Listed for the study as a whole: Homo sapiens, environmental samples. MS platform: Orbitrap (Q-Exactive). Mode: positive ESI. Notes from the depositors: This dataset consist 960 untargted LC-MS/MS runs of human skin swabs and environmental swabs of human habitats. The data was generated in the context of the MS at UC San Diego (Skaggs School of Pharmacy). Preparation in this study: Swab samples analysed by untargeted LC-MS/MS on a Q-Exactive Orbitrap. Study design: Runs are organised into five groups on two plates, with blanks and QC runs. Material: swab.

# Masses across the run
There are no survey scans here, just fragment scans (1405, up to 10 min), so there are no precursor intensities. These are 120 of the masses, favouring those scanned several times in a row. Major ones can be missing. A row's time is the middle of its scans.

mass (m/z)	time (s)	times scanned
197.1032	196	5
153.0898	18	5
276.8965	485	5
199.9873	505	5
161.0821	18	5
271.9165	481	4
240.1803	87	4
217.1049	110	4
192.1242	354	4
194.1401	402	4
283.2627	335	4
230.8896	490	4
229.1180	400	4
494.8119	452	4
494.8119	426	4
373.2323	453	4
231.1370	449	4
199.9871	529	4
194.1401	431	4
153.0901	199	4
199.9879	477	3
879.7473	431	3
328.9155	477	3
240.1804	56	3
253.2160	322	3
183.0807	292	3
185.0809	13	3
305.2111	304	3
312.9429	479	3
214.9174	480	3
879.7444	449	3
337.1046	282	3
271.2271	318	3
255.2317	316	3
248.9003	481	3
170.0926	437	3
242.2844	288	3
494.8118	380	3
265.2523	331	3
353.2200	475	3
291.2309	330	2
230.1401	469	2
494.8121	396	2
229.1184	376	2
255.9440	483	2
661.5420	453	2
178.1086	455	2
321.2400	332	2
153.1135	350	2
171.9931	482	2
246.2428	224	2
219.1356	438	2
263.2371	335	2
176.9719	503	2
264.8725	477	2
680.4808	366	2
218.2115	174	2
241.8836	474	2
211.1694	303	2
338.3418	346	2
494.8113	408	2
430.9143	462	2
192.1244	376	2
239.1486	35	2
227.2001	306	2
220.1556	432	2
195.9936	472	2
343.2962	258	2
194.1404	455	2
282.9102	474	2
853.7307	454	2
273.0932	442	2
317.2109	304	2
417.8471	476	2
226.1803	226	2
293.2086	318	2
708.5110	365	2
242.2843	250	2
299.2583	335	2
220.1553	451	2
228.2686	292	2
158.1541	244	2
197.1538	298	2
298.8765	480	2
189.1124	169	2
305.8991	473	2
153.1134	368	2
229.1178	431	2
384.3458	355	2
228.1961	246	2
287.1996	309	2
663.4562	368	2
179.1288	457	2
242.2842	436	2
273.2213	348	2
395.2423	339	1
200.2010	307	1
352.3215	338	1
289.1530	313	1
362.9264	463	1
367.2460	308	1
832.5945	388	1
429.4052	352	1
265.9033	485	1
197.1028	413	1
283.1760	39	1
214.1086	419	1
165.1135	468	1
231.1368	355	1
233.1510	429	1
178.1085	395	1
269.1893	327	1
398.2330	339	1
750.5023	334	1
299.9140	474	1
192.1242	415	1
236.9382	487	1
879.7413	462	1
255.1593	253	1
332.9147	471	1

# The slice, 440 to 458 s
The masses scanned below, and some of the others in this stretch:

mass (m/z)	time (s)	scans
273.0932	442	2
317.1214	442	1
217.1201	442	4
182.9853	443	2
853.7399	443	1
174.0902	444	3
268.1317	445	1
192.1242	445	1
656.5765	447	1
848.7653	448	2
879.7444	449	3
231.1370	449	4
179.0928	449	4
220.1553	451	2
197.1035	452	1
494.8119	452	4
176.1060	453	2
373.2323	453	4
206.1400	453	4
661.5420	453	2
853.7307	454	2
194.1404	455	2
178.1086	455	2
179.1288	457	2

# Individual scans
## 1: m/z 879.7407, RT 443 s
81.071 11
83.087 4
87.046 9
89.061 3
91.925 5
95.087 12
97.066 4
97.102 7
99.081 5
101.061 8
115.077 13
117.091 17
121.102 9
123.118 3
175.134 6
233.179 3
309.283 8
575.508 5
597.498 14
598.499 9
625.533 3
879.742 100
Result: The ion is C55H100NaO6+. A better scan would help confirm this.

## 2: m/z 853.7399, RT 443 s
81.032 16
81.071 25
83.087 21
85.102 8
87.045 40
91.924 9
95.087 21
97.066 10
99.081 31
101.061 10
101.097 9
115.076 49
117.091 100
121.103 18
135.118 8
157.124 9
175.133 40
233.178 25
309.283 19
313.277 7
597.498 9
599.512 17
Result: By mass alone: 117.091 C6H13O2+, 115.076 C6H11O2+, 99.081 C6H11O+, 87.045 C4H7O2+.

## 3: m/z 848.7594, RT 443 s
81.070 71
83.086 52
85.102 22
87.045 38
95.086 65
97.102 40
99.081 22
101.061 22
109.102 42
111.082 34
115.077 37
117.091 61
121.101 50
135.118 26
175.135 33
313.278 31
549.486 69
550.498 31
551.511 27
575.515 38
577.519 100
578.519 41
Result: The ion is C53H100NO6+. What was isolated is the M+2 isotope of that ion.

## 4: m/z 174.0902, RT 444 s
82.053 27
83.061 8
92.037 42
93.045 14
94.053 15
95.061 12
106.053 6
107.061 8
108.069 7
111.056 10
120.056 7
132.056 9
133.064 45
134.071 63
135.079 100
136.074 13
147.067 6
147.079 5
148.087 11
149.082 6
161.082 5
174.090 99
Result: By mass alone: 134.071 C7H8N3+, 132.056 C7H6N3+, 120.056 C6H6N3+, 107.061 C6H7N2+.

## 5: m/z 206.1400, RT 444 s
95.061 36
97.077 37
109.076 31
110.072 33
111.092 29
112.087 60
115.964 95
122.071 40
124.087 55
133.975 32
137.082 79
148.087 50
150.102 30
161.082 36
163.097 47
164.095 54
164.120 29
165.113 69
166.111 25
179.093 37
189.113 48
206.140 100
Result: Ion formula probably C10H16N5+.
Fragment ions:
m/z 95.061 C5H7N2+
m/z 97.077 C5H9N2+
m/z 109.076 C6H9N2+ (loss of C4H7N3)
m/z 110.072 C5H8N3+ (loss of C5H8N2)
m/z 111.092 C6H11N2+ (loss of C4H5N3)
m/z 112.087 C5H10N3+ (loss of C5H6N2)
m/z 122.071 C6H8N3+ (loss of C4H8N2)
m/z 124.087 C6H10N3+ (loss of C4H6N2)
m/z 137.082 C6H9N4+ (loss of C4H7N)
m/z 148.087 C8H10N3+ (loss of C2H6N2)
m/z 150.102 C8H12N3+ (loss of C2H4N2)
m/z 161.082 C8H9N4+ (loss of C2H7N)
m/z 165.113 C8H13N4+ (loss of C2H3N)
m/z 189.113 C10H13N4+ (loss of NH3)
m/z 206.140 precursor

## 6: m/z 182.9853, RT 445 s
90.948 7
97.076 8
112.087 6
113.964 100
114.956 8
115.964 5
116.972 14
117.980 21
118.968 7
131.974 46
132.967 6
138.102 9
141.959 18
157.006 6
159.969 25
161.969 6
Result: Reads as inorganic or metal-containing ion.

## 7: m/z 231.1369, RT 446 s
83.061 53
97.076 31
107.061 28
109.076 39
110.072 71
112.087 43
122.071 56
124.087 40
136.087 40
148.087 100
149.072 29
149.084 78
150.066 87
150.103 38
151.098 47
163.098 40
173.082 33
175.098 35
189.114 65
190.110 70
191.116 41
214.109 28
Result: By mass alone: 150.103 C8H12N3+, 136.087 C7H10N3+, 124.087 C6H10N3+, 122.071 C6H8N3+, 112.087 C5H10N3+, 110.072 C5H8N3+, 109.076 C6H9N2+, 97.076 C5H9N2+, 83.061 C4H7N2+. Commonly read as 110.072 (histidine immonium), though other structures fit.

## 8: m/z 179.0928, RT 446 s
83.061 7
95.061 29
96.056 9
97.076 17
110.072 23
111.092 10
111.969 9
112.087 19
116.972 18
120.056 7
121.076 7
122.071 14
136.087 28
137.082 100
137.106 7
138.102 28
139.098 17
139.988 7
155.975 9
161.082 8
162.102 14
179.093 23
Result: Ion C8H11N4O+, likely [M+H]+ of C8H10N4O; structure open.
Fragment ions:
m/z 83.061 C4H7N2+ (loss of C4H4N2O)
m/z 95.061 C5H7N2+ (loss of C3H4N2O)
m/z 96.056 C4H6N3+ (loss of C4H5NO)
m/z 97.076 C5H9N2+ (loss of C3H2N2O)
m/z 110.072 C5H8N3+ (loss of C3H3NO)
m/z 111.092 C6H11N2+ (loss of C2N2O)
m/z 112.087 C5H10N3+ (loss of C3HNO)
m/z 120.056 C6H6N3+ (loss of C2H5NO)
m/z 121.076 C7H9N2+ (loss of CH2N2O)
m/z 122.071 C6H8N3+ (loss of C2H3NO)
m/z 136.087 C7H10N3+ (loss of HNCO)
m/z 137.082 C6H9N4+ (loss of C2H2O)
m/z 161.082 C8H9N4+ (loss of H2O)
m/z 179.093 precursor

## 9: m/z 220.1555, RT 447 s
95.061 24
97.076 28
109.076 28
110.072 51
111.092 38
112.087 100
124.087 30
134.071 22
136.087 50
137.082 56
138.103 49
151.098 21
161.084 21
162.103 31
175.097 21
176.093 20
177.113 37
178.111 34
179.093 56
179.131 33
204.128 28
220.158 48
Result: Ion formula probably C11H18N5+.
Fragment ions:
m/z 95.061 C5H7N2+
m/z 97.076 C5H9N2+
m/z 109.076 C6H9N2+
m/z 110.072 C5H8N3+
m/z 111.092 C6H11N2+
m/z 112.087 C5H10N3+
m/z 124.087 C6H10N3+ (loss of C5H8N2)
m/z 134.071 C7H8N3+ (loss of C4H10N2)
m/z 136.087 C7H10N3+ (loss of C4H8N2)
m/z 137.082 C6H9N4+ (loss of C5H9N)
m/z 138.103 C7H12N3+ (loss of C4H6N2)
m/z 151.098 C7H11N4+ (loss of C4H7N)
m/z 162.103 C9H12N3+ (loss of C2H6N2)
m/z 175.097 C9H11N4+ (loss of C2H7N)
m/z 176.093 C8H10N5+ (loss of C3H8)
m/z 220.158 precursor

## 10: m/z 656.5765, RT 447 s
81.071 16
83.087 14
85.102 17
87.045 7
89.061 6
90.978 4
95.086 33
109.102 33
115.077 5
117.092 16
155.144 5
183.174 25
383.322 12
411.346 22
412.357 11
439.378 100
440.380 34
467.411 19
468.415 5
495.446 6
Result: By mass alone: 109.102 C8H13+, 95.086 C7H11+, 89.061 C4H9O2+, 87.045 C4H7O2+, 85.102 C6H13+.

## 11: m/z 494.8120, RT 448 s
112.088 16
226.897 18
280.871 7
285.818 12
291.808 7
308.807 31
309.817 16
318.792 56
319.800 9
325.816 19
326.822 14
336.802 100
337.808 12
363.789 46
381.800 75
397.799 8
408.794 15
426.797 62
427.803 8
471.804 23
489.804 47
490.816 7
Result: Reads as inorganic or metal-containing ion.

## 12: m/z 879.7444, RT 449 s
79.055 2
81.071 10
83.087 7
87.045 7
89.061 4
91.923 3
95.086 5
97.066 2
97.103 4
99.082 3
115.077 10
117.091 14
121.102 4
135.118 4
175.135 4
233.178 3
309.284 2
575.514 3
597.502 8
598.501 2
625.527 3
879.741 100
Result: Ion formula probably C55H100NaO6+.
Fragment ions:
m/z 79.055 C6H7+
m/z 83.087 C6H11+
m/z 87.045 C4H7O2+
m/z 95.086 C7H11+
m/z 97.066 C6H9O+
m/z 97.103 C7H13+
m/z 99.082 C6H11O+
m/z 117.091 C6H13O2+
m/z 121.102 C9H13+
m/z 135.118 C10H15+
m/z 879.741 precursor

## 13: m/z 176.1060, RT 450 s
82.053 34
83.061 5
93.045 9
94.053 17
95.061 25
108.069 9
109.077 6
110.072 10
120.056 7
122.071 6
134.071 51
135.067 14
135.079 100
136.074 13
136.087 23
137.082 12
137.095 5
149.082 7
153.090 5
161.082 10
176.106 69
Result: By mass alone: 149.082 C7H9N4+, 137.082 C6H9N4+, 135.067 C6H7N4+, 134.071 C7H8N3+, 122.071 C6H8N3+, 120.056 C6H6N3+, 110.072 C5H8N3+, 109.077 C6H9N2+.

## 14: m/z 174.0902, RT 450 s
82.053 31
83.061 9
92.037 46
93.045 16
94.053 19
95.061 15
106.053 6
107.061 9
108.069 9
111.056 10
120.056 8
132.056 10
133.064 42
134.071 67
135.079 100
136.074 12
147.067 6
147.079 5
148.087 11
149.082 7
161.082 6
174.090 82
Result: By mass alone: 134.071 C7H8N3+, 132.056 C7H6N3+, 120.056 C6H6N3+, 107.061 C6H7N2+.

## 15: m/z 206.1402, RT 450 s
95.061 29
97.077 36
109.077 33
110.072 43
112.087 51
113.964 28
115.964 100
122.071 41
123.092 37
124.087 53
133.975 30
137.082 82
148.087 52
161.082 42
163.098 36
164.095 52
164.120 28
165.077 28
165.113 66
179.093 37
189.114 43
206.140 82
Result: Ion formula probably C10H16N5+.
Fragment ions:
m/z 95.061 C5H7N2+
m/z 97.077 C5H9N2+
m/z 109.077 C6H9N2+ (loss of C4H7N3)
m/z 110.072 C5H8N3+ (loss of C5H8N2)
m/z 112.087 C5H10N3+ (loss of C5H6N2)
m/z 122.071 C6H8N3+ (loss of C4H8N2)
m/z 123.092 C7H11N2+ (loss of C3H5N3)
m/z 124.087 C6H10N3+ (loss of C4H6N2)
m/z 137.082 C6H9N4+ (loss of C4H7N)
m/z 148.087 C8H10N3+ (loss of C2H6N2)
m/z 161.082 C8H9N4+ (loss of C2H7N)
m/z 163.098 C8H11N4+ (loss of C2H5N)
m/z 165.113 C8H13N4+ (loss of C2H3N)
m/z 189.114 C10H13N4+ (loss of NH3)
m/z 206.140 precursor

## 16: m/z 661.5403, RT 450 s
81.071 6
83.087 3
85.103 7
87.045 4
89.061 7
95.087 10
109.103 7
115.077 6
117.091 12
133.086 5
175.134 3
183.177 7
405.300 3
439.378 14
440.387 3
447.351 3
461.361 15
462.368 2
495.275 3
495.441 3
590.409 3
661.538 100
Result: By mass alone: 133.086 C6H13O3+, 117.091 C6H13O2+. Commonly read as 133.086 (polyethylene glycol unit), though other structures fit.

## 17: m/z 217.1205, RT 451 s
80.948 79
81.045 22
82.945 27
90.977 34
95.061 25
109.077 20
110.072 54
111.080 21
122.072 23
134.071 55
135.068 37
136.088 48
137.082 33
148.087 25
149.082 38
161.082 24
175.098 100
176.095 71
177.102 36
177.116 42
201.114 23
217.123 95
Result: By mass alone: 137.082 C6H9N4+, 134.071 C7H8N3+, 122.072 C6H8N3+, 110.072 C5H8N3+, 95.061 C5H7N2+, 81.045 C4H5N2+. Commonly read as 110.072 (histidine immonium), though other structures fit.

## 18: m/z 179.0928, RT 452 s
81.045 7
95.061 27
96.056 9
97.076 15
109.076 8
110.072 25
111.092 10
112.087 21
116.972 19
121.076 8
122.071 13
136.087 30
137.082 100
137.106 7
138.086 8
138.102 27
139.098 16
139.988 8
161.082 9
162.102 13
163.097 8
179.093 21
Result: Ion C8H11N4O+, likely [M+H]+ of C8H10N4O; structure open.
Fragment ions:
m/z 81.045 C4H5N2+ (loss of C4H6N2O)
m/z 95.061 C5H7N2+ (loss of C3H4N2O)
m/z 96.056 C4H6N3+ (loss of C4H5NO)
m/z 97.076 C5H9N2+ (loss of C3H2N2O)
m/z 109.076 C6H9N2+ (loss of C2H2N2O)
m/z 110.072 C5H8N3+ (loss of C3H3NO)
m/z 111.092 C6H11N2+ (loss of C2N2O)
m/z 112.087 C5H10N3+ (loss of C3HNO)
m/z 121.076 C7H9N2+ (loss of CH2N2O)
m/z 122.071 C6H8N3+ (loss of C2H3NO)
m/z 136.087 C7H10N3+ (loss of HNCO)
m/z 137.082 C6H9N4+ (loss of C2H2O)
m/z 161.082 C8H9N4+ (loss of H2O)
m/z 179.093 precursor

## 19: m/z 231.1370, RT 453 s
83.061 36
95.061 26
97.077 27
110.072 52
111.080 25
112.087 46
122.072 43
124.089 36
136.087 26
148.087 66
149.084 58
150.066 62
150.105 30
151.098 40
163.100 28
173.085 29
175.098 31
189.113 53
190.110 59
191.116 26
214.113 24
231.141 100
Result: By mass alone: 151.098 C7H11N4+, 122.072 C6H8N3+, 112.087 C5H10N3+, 110.072 C5H8N3+, 97.077 C5H9N2+, 95.061 C5H7N2+, 83.061 C4H7N2+. Commonly read as 110.072 (histidine immonium), though other structures fit.

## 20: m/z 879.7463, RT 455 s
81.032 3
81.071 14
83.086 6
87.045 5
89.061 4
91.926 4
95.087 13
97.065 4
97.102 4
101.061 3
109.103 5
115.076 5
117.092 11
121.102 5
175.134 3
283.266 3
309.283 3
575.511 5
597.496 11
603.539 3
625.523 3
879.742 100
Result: Ion formula probably C57H99O6+. A better scan would help confirm this.
Fragment ions:
m/z 81.071 C6H9+
m/z 83.086 C6H11+
m/z 87.045 C4H7O2+
m/z 95.087 C7H11+
m/z 97.065 C6H9O+
m/z 97.102 C7H13+
m/z 101.061 C5H9O2+
m/z 115.076 C6H11O2+
m/z 117.092 C6H13O2+
m/z 121.102 C9H13+
m/z 175.134 C9H19O3+
m/z 625.523 C41H69O4+
m/z 879.742 precursor

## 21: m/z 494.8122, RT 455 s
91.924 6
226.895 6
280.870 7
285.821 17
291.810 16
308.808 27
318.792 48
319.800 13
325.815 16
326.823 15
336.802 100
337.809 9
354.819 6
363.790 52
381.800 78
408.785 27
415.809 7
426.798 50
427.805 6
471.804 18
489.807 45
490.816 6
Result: Reads as inorganic or metal-containing ion.

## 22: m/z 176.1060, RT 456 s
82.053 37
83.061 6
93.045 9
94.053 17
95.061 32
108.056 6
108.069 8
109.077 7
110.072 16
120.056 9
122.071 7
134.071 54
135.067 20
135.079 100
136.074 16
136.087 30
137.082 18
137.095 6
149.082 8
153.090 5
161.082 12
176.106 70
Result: By mass alone: 149.082 C7H9N4+, 137.082 C6H9N4+, 135.067 C6H7N4+, 134.071 C7H8N3+, 122.071 C6H8N3+, 120.056 C6H6N3+, 110.072 C5H8N3+, 109.077 C6H9N2+, 108.056 C5H6N3+. Commonly read as 110.072 (histidine immonium), though other structures fit.

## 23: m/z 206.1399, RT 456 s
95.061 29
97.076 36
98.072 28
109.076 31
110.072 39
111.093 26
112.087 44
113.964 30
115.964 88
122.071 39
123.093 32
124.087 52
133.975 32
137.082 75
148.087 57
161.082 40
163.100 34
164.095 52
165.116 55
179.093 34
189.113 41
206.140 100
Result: Ion formula probably C10H16N5+.
Fragment ions:
m/z 95.061 C5H7N2+
m/z 97.076 C5H9N2+
m/z 98.072 C4H8N3+
m/z 109.076 C6H9N2+ (loss of C4H7N3)
m/z 110.072 C5H8N3+ (loss of C5H8N2)
m/z 112.087 C5H10N3+ (loss of C5H6N2)
m/z 122.071 C6H8N3+ (loss of C4H8N2)
m/z 124.087 C6H10N3+ (loss of C4H6N2)
m/z 137.082 C6H9N4+ (loss of C4H7N)
m/z 148.087 C8H10N3+ (loss of C2H6N2)
m/z 161.082 C8H9N4+ (loss of C2H7N)
m/z 189.113 C10H13N4+ (loss of NH3)
m/z 206.140 precursor

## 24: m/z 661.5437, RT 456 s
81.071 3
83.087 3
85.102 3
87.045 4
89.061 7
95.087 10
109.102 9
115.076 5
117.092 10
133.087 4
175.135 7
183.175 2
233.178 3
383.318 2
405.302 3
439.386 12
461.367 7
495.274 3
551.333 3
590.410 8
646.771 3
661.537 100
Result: By mass alone: 115.076 C6H11O2+.

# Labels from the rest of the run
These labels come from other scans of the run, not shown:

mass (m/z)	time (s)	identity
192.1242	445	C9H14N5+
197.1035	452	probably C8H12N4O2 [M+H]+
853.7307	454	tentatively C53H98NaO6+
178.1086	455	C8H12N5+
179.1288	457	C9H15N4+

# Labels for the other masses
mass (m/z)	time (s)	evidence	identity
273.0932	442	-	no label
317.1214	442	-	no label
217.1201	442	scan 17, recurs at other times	no label (perhaps background, or a peak's tail)
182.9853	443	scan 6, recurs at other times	probably an inorganic or metal-containing ion (perhaps background, or a peak's tail)
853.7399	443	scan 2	no label
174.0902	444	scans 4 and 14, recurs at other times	no label (perhaps background, or a peak's tail)
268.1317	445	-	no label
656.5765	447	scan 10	no label
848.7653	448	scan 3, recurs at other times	perhaps an isotope peak of C53H100NO6+ (perhaps background, or a peak's tail)
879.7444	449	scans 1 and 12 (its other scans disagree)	probably C55H100NaO6+
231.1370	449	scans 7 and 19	no label
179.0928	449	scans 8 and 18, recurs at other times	probably C8H10N4O [M+H]+ (perhaps background, or a peak's tail)
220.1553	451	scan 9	tentatively C11H18N5+
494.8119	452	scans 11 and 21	probably an inorganic or metal-containing ion
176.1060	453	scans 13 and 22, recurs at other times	no label (perhaps background, or a peak's tail)
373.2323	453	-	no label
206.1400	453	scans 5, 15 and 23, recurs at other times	tentatively C10H16N5+ (perhaps background, or a peak's tail)
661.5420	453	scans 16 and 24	no label
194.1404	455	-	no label